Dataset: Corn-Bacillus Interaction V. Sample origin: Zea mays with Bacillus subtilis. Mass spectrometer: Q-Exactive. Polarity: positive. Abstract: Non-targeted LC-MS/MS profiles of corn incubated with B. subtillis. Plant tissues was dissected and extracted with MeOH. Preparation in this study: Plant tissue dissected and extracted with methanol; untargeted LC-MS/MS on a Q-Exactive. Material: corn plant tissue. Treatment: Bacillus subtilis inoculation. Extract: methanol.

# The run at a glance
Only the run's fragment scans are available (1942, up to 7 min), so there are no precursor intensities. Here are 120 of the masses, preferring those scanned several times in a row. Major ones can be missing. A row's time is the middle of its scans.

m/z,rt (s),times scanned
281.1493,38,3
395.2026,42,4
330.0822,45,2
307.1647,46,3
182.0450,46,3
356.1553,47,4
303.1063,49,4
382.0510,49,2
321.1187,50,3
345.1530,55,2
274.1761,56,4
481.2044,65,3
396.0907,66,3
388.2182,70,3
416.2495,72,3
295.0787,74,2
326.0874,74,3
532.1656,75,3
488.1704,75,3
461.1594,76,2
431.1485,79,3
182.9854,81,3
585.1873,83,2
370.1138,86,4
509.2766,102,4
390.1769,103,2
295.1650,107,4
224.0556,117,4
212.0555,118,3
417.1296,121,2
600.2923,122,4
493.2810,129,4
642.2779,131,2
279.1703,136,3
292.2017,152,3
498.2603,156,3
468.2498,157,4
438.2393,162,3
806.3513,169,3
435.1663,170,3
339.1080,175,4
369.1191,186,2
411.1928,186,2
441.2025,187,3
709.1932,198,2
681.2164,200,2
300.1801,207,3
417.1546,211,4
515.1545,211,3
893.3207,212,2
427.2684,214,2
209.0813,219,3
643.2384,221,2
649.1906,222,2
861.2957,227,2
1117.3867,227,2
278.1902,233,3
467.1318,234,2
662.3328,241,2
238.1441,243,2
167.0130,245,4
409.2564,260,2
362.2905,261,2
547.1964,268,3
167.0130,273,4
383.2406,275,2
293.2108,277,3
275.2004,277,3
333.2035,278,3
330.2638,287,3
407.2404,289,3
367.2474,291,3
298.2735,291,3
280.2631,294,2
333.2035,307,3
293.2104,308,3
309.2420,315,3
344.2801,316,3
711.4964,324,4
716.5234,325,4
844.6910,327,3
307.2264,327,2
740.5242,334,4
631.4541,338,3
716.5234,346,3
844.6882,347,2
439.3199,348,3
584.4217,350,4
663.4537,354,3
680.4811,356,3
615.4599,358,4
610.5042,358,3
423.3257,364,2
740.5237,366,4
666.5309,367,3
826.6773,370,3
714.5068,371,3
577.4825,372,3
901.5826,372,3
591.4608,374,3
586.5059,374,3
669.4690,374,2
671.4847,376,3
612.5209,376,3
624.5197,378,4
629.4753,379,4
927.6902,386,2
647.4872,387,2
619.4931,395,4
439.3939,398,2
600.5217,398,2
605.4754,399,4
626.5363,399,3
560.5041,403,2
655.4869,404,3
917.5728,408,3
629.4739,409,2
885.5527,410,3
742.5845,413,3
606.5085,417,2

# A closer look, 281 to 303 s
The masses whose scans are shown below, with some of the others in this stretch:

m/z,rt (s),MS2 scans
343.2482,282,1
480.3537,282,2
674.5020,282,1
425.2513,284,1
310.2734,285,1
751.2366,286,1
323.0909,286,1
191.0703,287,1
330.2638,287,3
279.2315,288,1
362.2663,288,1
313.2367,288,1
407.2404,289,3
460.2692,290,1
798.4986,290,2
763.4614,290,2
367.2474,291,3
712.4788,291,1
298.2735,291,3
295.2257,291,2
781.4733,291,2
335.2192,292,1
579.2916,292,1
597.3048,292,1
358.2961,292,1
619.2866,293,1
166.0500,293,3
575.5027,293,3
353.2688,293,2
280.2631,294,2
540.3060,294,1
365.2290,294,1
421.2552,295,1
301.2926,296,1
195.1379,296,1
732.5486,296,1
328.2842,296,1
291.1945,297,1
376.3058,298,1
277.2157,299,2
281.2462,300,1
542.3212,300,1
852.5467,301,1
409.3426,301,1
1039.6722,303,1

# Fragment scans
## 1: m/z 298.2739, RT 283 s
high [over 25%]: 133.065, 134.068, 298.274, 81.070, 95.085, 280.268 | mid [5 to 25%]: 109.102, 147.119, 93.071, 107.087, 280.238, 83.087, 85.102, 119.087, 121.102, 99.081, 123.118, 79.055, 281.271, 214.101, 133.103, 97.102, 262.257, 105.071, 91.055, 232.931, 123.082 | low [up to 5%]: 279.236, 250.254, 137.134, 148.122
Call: Ion formula C18H36NO2+; adduct and structure open.

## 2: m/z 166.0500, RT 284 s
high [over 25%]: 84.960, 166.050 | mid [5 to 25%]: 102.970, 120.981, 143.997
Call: Probably not a sample metabolite as such: calcium adduct ion, CaC2H12N3O3+.

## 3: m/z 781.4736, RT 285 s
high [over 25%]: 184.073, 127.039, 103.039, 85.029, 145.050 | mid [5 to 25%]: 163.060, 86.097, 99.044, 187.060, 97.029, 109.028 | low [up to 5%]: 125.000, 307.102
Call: Low-mass fragments fit 103.039 C4H7O3+, 97.029 C5H5O2+, 86.097 C5H12N+, 85.029 C4H5O2+.

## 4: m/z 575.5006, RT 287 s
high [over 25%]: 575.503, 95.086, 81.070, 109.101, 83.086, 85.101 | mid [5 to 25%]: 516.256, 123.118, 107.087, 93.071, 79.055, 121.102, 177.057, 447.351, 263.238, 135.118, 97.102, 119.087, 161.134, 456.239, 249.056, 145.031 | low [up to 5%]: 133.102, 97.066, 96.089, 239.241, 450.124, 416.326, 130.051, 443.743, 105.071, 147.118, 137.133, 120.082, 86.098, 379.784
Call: Low-mass fragments fit 133.102 C10H13+, 121.102 C9H13+, 109.101 C8H13+, 97.102 C7H13+, 97.066 C6H9O+, 95.086 C7H11+, 93.071 C7H9+, 85.101 C6H13+, 83.086 C6H11+, 81.070 C6H9+, 79.055 C6H7+.

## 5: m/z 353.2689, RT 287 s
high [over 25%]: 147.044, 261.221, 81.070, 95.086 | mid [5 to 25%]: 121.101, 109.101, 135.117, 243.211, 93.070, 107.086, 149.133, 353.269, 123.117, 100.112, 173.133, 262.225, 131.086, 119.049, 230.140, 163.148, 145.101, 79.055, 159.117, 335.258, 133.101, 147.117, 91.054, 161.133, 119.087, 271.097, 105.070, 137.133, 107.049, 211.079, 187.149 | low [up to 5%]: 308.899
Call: C21H37O4+; most likely C21H36O4 as [M+H]+. No structure assigned.
Fragment ions: m/z 79.055 C6H7+; m/z 81.070 C6H9+; m/z 91.054 C7H7+; m/z 93.070 C7H9+; m/z 95.086 C7H11+; m/z 105.070 C8H9+; m/z 107.049 C7H7O+; m/z 107.086 C8H11+; m/z 109.101 C8H13+; m/z 119.049 C8H7O+; m/z 121.101 C9H13+; m/z 123.117 C9H15+; m/z 131.086 C10H11+; m/z 133.101 C10H13+; m/z 135.117 C10H15+; m/z 137.133 C10H17+; m/z 145.101 C11H13+; m/z 147.044 C9H7O2+; m/z 147.117 C11H15+; m/z 149.133 C11H17+; m/z 159.117 C12H15+; m/z 161.133 C12H17+; m/z 163.148 C12H19+; m/z 173.133 C13H17+; m/z 187.149 C14H19+; m/z 243.211 C18H27+; m/z 261.221 C18H29O+; m/z 335.258 C21H35O3+; m/z 353.269 precursor

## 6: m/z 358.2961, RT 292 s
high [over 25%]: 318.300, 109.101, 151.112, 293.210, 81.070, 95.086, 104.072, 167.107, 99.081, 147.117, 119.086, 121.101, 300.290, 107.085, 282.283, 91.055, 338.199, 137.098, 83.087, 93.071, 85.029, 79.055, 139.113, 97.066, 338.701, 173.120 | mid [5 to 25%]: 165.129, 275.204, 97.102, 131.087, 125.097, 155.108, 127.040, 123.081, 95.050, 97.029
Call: Ion formula C20H40NO4+; adduct and structure open.
Fragment ions: m/z 79.055 C6H7+; m/z 81.070 C6H9+; m/z 83.087 C6H11+; m/z 85.029 C4H5O2+; m/z 91.055 C7H7+; m/z 93.071 C7H9+; m/z 95.050 C6H7O+; m/z 95.086 C7H11+; m/z 97.029 C5H5O2+; m/z 97.102 C7H13+; m/z 99.081 C6H11O+; m/z 107.085 C8H11+; m/z 109.101 C8H13+; m/z 119.086 C9H11+; m/z 121.101 C9H13+; m/z 123.081 C8H11O+; m/z 147.117 C11H15+; m/z 151.112 C10H15O+; m/z 167.107 C10H15O2+; m/z 173.120 C12H15N+•; m/z 300.290 C18H38NO2+

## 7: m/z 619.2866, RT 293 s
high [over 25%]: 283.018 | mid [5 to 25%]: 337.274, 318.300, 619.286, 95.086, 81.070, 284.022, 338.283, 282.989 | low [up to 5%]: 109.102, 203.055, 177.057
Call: Lipid LPI 18:2 (C27H49O12P, [M+Na]+); chains and positions are not fixed.
Fragment ions: m/z 81.070 C6H9+; m/z 95.086 C7H11+; m/z 203.055 C8H11O6+; m/z 283.018 C6H13NaO9P+; m/z 619.286 precursor

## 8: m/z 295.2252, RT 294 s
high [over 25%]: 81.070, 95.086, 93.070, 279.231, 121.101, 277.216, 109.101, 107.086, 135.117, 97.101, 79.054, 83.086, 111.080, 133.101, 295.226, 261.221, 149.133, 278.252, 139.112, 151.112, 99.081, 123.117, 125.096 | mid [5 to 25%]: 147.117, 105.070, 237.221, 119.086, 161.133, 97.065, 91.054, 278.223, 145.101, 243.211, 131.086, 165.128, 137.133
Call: Ion formula C18H31O3+; adduct and structure open.
Fragment ions: m/z 79.054 C6H7+; m/z 81.070 C6H9+; m/z 83.086 C6H11+; m/z 91.054 C7H7+; m/z 93.070 C7H9+; m/z 95.086 C7H11+; m/z 97.065 C6H9O+; m/z 97.101 C7H13+; m/z 99.081 C6H11O+; m/z 105.070 C8H9+; m/z 107.086 C8H11+; m/z 109.101 C8H13+; m/z 111.080 C7H11O+; m/z 119.086 C9H11+; m/z 121.101 C9H13+; m/z 123.117 C9H15+; m/z 125.096 C8H13O+; m/z 131.086 C10H11+; m/z 133.101 C10H13+; m/z 135.117 C10H15+; m/z 137.133 C10H17+; m/z 139.112 C9H15O+; m/z 145.101 C11H13+; m/z 147.117 C11H15+; m/z 149.133 C11H17+; m/z 151.112 C10H15O+; m/z 161.133 C12H17+; m/z 165.128 C11H17O+; m/z 237.221 C16H29O+; m/z 277.216 C18H29O2+; m/z 278.223 C18H30O2+•; m/z 295.226 precursor

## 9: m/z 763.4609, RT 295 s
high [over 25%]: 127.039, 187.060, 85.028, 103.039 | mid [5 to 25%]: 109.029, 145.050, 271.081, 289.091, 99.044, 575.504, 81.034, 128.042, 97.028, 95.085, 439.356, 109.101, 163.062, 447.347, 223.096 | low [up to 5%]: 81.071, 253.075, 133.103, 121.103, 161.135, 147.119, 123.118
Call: Ion formula C42H67O12+; adduct and structure open.
Fragment ions: m/z 81.034 C5H5O+; m/z 81.071 C6H9+; m/z 85.028 C4H5O2+; m/z 95.085 C7H11+; m/z 97.028 C5H5O2+; m/z 99.044 C5H7O2+; m/z 103.039 C4H7O3+; m/z 109.029 C6H5O2+; m/z 109.101 C8H13+; m/z 127.039 C6H7O3+; m/z 145.050 C6H9O4+; m/z 187.060 C8H11O5+; m/z 223.096 C12H15O4+; m/z 271.081 C12H15O7+; m/z 289.091 C12H17O8+; m/z 439.356 C30H47O2+; m/z 447.347 C28H47O4+

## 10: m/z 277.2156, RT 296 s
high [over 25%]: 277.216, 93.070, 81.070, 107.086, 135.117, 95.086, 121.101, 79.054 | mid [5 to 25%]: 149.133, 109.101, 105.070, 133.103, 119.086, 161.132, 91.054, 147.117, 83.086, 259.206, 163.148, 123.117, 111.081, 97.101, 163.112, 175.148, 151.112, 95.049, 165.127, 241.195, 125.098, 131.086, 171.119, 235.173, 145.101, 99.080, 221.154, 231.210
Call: Ion formula C18H29O2+; adduct and structure open.
Fragment ions: m/z 79.054 C6H7+; m/z 81.070 C6H9+; m/z 83.086 C6H11+; m/z 91.054 C7H7+; m/z 93.070 C7H9+; m/z 95.049 C6H7O+; m/z 95.086 C7H11+; m/z 97.101 C7H13+; m/z 99.080 C6H11O+; m/z 105.070 C8H9+; m/z 107.086 C8H11+; m/z 109.101 C8H13+; m/z 111.081 C7H11O+; m/z 119.086 C9H11+; m/z 121.101 C9H13+; m/z 123.117 C9H15+; m/z 131.086 C10H11+; m/z 135.117 C10H15+; m/z 145.101 C11H13+; m/z 147.117 C11H15+; m/z 149.133 C11H17+; m/z 151.112 C10H15O+; m/z 161.132 C12H17+; m/z 163.112 C11H15O+; m/z 163.148 C12H19+; m/z 165.127 C11H17O+; m/z 175.148 C13H19+; m/z 221.154 C14H21O2+; m/z 231.210 C17H27+; m/z 241.195 C18H25+; m/z 259.206 C18H27O+; m/z 277.216 precursor

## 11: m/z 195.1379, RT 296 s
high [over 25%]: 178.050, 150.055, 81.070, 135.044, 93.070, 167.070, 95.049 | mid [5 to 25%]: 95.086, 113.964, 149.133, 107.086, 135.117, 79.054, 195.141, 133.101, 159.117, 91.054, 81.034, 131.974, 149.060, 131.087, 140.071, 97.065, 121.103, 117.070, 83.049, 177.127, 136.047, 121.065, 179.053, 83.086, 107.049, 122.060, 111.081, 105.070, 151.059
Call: Ion formula C12H19O2+; adduct and structure open.

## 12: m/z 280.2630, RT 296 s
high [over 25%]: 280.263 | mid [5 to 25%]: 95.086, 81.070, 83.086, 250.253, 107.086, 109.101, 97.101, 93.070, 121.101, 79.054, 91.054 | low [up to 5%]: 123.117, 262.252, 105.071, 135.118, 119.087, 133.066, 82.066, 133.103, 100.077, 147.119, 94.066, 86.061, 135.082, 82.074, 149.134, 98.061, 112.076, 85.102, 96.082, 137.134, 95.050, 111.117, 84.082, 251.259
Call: Ion formula C18H34NO+; adduct and structure open.
Fragment ions: m/z 79.054 C6H7+; m/z 81.070 C6H9+; m/z 82.066 C5H8N+; m/z 83.086 C6H11+; m/z 84.082 C5H10N+; m/z 85.102 C6H13+; m/z 86.061 C4H8NO+; m/z 91.054 C7H7+; m/z 93.070 C7H9+; m/z 94.066 C6H8N+; m/z 95.050 C6H7O+; m/z 95.086 C7H11+; m/z 97.101 C7H13+; m/z 98.061 C5H8NO+; m/z 100.077 C5H10NO+; m/z 107.086 C8H11+; m/z 109.101 C8H13+; m/z 111.117 C8H15+; m/z 112.076 C6H10NO+; m/z 121.101 C9H13+; m/z 123.117 C9H15+; m/z 250.253 C17H32N+; m/z 262.252 C18H32N+; m/z 280.263 precursor

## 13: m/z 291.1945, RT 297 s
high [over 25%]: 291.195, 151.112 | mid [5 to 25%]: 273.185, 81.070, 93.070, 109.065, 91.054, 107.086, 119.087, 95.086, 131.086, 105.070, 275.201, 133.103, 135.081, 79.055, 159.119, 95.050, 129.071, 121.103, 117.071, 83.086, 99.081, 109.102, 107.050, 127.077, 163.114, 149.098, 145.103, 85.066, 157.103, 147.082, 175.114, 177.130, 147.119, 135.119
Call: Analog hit: FA 18:4;O | [M+H-H2O]+ | delta +15.9949 | +O. Ion formula C18H27O3+. The link is tentative.
Fragment ions: m/z 79.055 C6H7+; m/z 81.070 C6H9+; m/z 83.086 C6H11+; m/z 85.066 C5H9O+; m/z 91.054 C7H7+; m/z 93.070 C7H9+; m/z 95.050 C6H7O+; m/z 95.086 C7H11+; m/z 99.081 C6H11O+; m/z 105.070 C8H9+; m/z 107.086 C8H11+; m/z 109.065 C7H9O+; m/z 131.086 C10H11+; m/z 135.081 C9H11O+; m/z 151.112 C10H15O+; m/z 273.185 C18H25O2+; m/z 291.195 precursor

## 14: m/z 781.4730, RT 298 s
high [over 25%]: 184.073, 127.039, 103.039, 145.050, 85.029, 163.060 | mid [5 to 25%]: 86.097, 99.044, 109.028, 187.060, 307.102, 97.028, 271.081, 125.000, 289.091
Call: Low-mass fragments fit 103.039 C4H7O3+, 86.097 C5H12N+, 85.029 C4H5O2+.

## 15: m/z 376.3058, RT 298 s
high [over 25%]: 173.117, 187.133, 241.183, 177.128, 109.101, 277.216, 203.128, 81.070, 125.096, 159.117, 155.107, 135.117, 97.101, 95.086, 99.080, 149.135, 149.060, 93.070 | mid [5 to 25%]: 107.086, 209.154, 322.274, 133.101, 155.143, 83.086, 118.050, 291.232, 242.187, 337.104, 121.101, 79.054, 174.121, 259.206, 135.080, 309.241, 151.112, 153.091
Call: C20H42NO5+; most likely C20H38O5 as [M+NH4]+. No structure assigned.
Fragment ions: m/z 79.054 C6H7+; m/z 81.070 C6H9+; m/z 83.086 C6H11+; m/z 93.070 C7H9+; m/z 95.086 C7H11+; m/z 97.101 C7H13+; m/z 99.080 C6H11O+; m/z 107.086 C8H11+; m/z 109.101 C8H13+; m/z 121.101 C9H13+; m/z 125.096 C8H13O+; m/z 133.101 C10H13+; m/z 135.080 C9H11O+; m/z 135.117 C10H15+; m/z 149.060 C9H9O2+; m/z 151.112 C10H15O+; m/z 153.091 C9H13O2+; m/z 155.107 C9H15O2+; m/z 155.143 C10H19O+; m/z 159.117 C12H15+; m/z 173.117 C9H17O3+; m/z 177.128 C12H17O+; m/z 187.133 C10H19O3+; m/z 203.128 C10H19O4+; m/z 259.206 C18H27O+; m/z 277.216 C18H29O2+; m/z 291.232 C19H31O2+; m/z 309.241 C19H33O3+; m/z 322.274 C20H36NO2+

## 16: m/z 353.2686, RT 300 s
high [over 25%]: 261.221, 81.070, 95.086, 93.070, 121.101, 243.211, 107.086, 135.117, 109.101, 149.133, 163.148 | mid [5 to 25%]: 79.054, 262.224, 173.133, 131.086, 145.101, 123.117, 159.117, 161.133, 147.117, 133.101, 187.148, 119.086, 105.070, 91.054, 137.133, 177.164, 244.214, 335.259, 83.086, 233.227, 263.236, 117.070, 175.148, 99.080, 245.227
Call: Ion formula C21H37O4+; adduct and structure open.
Fragment ions: m/z 79.054 C6H7+; m/z 81.070 C6H9+; m/z 83.086 C6H11+; m/z 91.054 C7H7+; m/z 93.070 C7H9+; m/z 95.086 C7H11+; m/z 99.080 C6H11O+; m/z 105.070 C8H9+; m/z 107.086 C8H11+; m/z 109.101 C8H13+; m/z 117.070 C9H9+; m/z 119.086 C9H11+; m/z 121.101 C9H13+; m/z 123.117 C9H15+; m/z 131.086 C10H11+; m/z 133.101 C10H13+; m/z 135.117 C10H15+; m/z 137.133 C10H17+; m/z 145.101 C11H13+; m/z 147.117 C11H15+; m/z 149.133 C11H17+; m/z 159.117 C12H15+; m/z 161.133 C12H17+; m/z 163.148 C12H19+; m/z 173.133 C13H17+; m/z 175.148 C13H19+; m/z 177.164 C13H21+; m/z 187.148 C14H19+; m/z 233.227 C17H29+; m/z 243.211 C18H27+; m/z 245.227 C18H29+; m/z 261.221 C18H29O+; m/z 263.236 C18H31O+; m/z 335.259 C21H35O3+

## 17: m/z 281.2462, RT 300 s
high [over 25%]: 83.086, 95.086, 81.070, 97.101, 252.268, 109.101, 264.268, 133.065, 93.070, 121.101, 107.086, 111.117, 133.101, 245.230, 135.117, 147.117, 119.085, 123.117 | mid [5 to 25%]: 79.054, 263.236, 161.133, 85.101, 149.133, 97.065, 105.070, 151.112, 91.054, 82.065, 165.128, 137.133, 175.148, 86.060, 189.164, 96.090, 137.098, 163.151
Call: Ion formula C18H33O2+; adduct and structure open.
Fragment ions: m/z 79.054 C6H7+; m/z 81.070 C6H9+; m/z 83.086 C6H11+; m/z 85.101 C6H13+; m/z 91.054 C7H7+; m/z 93.070 C7H9+; m/z 95.086 C7H11+; m/z 97.065 C6H9O+; m/z 97.101 C7H13+; m/z 105.070 C8H9+; m/z 107.086 C8H11+; m/z 109.101 C8H13+; m/z 111.117 C8H15+; m/z 119.085 C9H11+; m/z 121.101 C9H13+; m/z 123.117 C9H15+; m/z 133.101 C10H13+; m/z 135.117 C10H15+; m/z 137.133 C10H17+; m/z 147.117 C11H15+; m/z 149.133 C11H17+; m/z 151.112 C10H15O+; m/z 165.128 C11H17O+; m/z 263.236 C18H31O+

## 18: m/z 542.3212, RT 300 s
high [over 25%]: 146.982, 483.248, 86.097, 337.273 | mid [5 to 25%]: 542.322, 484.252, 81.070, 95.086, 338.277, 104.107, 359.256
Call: C26H50NNaO7P+; most likely C26H50NO7P as [M+Na]+. No structure assigned. Likely class: Glycerophospholipids.
Fragment ions: m/z 81.070 C6H9+; m/z 86.097 C5H12N+; m/z 95.086 C7H11+; m/z 104.107 C5H14NO+; m/z 146.982 C2H5NaO4P+; m/z 359.256 C21H36NaO3+; m/z 483.248 C23H41NaO7P+; m/z 542.322 precursor

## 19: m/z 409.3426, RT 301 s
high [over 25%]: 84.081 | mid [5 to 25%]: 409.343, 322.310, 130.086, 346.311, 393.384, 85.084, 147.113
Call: Level 3: C24H44N2O3 | [M+H]+ | FA 18:2 amide of lysine or isomer.
Fragment ions: m/z 84.081 C5H10N+; m/z 130.086 C6H12NO2+; m/z 147.113 C6H15N2O2+; m/z 346.311 C23H40NO+; m/z 409.343 precursor

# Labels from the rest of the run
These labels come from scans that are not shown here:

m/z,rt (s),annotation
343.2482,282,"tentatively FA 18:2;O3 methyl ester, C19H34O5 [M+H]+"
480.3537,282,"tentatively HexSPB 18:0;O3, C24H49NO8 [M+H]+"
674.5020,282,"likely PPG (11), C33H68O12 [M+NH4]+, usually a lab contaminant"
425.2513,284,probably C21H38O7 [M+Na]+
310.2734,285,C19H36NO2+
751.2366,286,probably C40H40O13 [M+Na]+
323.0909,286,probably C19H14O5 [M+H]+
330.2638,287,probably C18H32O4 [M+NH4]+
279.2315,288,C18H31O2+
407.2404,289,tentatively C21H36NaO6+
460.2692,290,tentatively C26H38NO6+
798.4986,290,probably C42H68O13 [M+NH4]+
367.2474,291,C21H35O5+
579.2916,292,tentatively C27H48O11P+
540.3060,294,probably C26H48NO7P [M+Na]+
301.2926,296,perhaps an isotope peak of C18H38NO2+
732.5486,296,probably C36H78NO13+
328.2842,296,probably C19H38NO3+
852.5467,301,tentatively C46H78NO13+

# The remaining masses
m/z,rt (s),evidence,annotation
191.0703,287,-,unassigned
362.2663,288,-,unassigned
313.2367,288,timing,probably [M+H]+ of the molecule that gives 330.2638 (C18H32O4)
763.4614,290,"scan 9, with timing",probably [M+H-H2O]+ of the molecule that gives 798.4986 (C42H68O13)
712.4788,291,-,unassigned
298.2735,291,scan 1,probably C18H36NO2+
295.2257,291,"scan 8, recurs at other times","C18H31O3+ (perhaps background, or a peak's tail)"
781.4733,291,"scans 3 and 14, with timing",probably [M+H]+ of the molecule that gives 798.4986 (C42H68O13)
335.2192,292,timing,probably [M+Na]+ of the molecule that gives 330.2638 (C18H32O4)
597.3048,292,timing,probably [M+H]+ of the molecule that gives 619.2866 (LPI 18:2)
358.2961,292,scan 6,C20H40NO4+
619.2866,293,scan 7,"LPI 18:2, C27H49O12P [M+Na]+"
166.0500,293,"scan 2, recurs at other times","probably a calcium adduct ion (perhaps background, or a peak's tail)"
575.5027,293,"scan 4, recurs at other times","unassigned (perhaps background, or a peak's tail)"
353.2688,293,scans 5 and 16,probably C21H36O4 [M+H]+
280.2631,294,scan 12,C18H34NO+
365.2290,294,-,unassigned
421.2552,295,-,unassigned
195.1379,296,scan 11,probably C12H19O2+
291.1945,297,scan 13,C18H27O3+
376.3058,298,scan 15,probably C20H38O5 [M+NH4]+
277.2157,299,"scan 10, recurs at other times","C18H29O2+ (perhaps background, or a peak's tail)"
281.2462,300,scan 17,C18H33O2+
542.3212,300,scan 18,probably C26H50NO7P [M+Na]+
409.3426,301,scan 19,"tentatively FA 18:2 amide of lysine or an isomer, C24H44N2O3 [M+H]+"
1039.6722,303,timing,probably [2M+H]+ of the molecule that gives 542.3212 (C26H50NO7P)

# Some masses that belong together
- At 287 s, 3 masses probably come from one molecule, C18H32O4: 330.2638 [M+NH4]+, 313.2367 [M+H]+ and 335.2192 [M+Na]+.
- At 290 s, 3 masses probably come from one molecule, C42H68O13: 798.4986 [M+NH4]+, 781.4733 [M+H]+ and 763.4614 [M+H-H2O]+.
- At 293 s, 2 masses probably come from one molecule, LPI 18:2 (C27H49O12P): 619.2866 [M+Na]+ and 597.3048 [M+H]+.
- At 300 s, 2 masses probably come from one molecule, C26H50NO7P: 542.3212 [M+Na]+ and 1039.6722 [2M+H]+.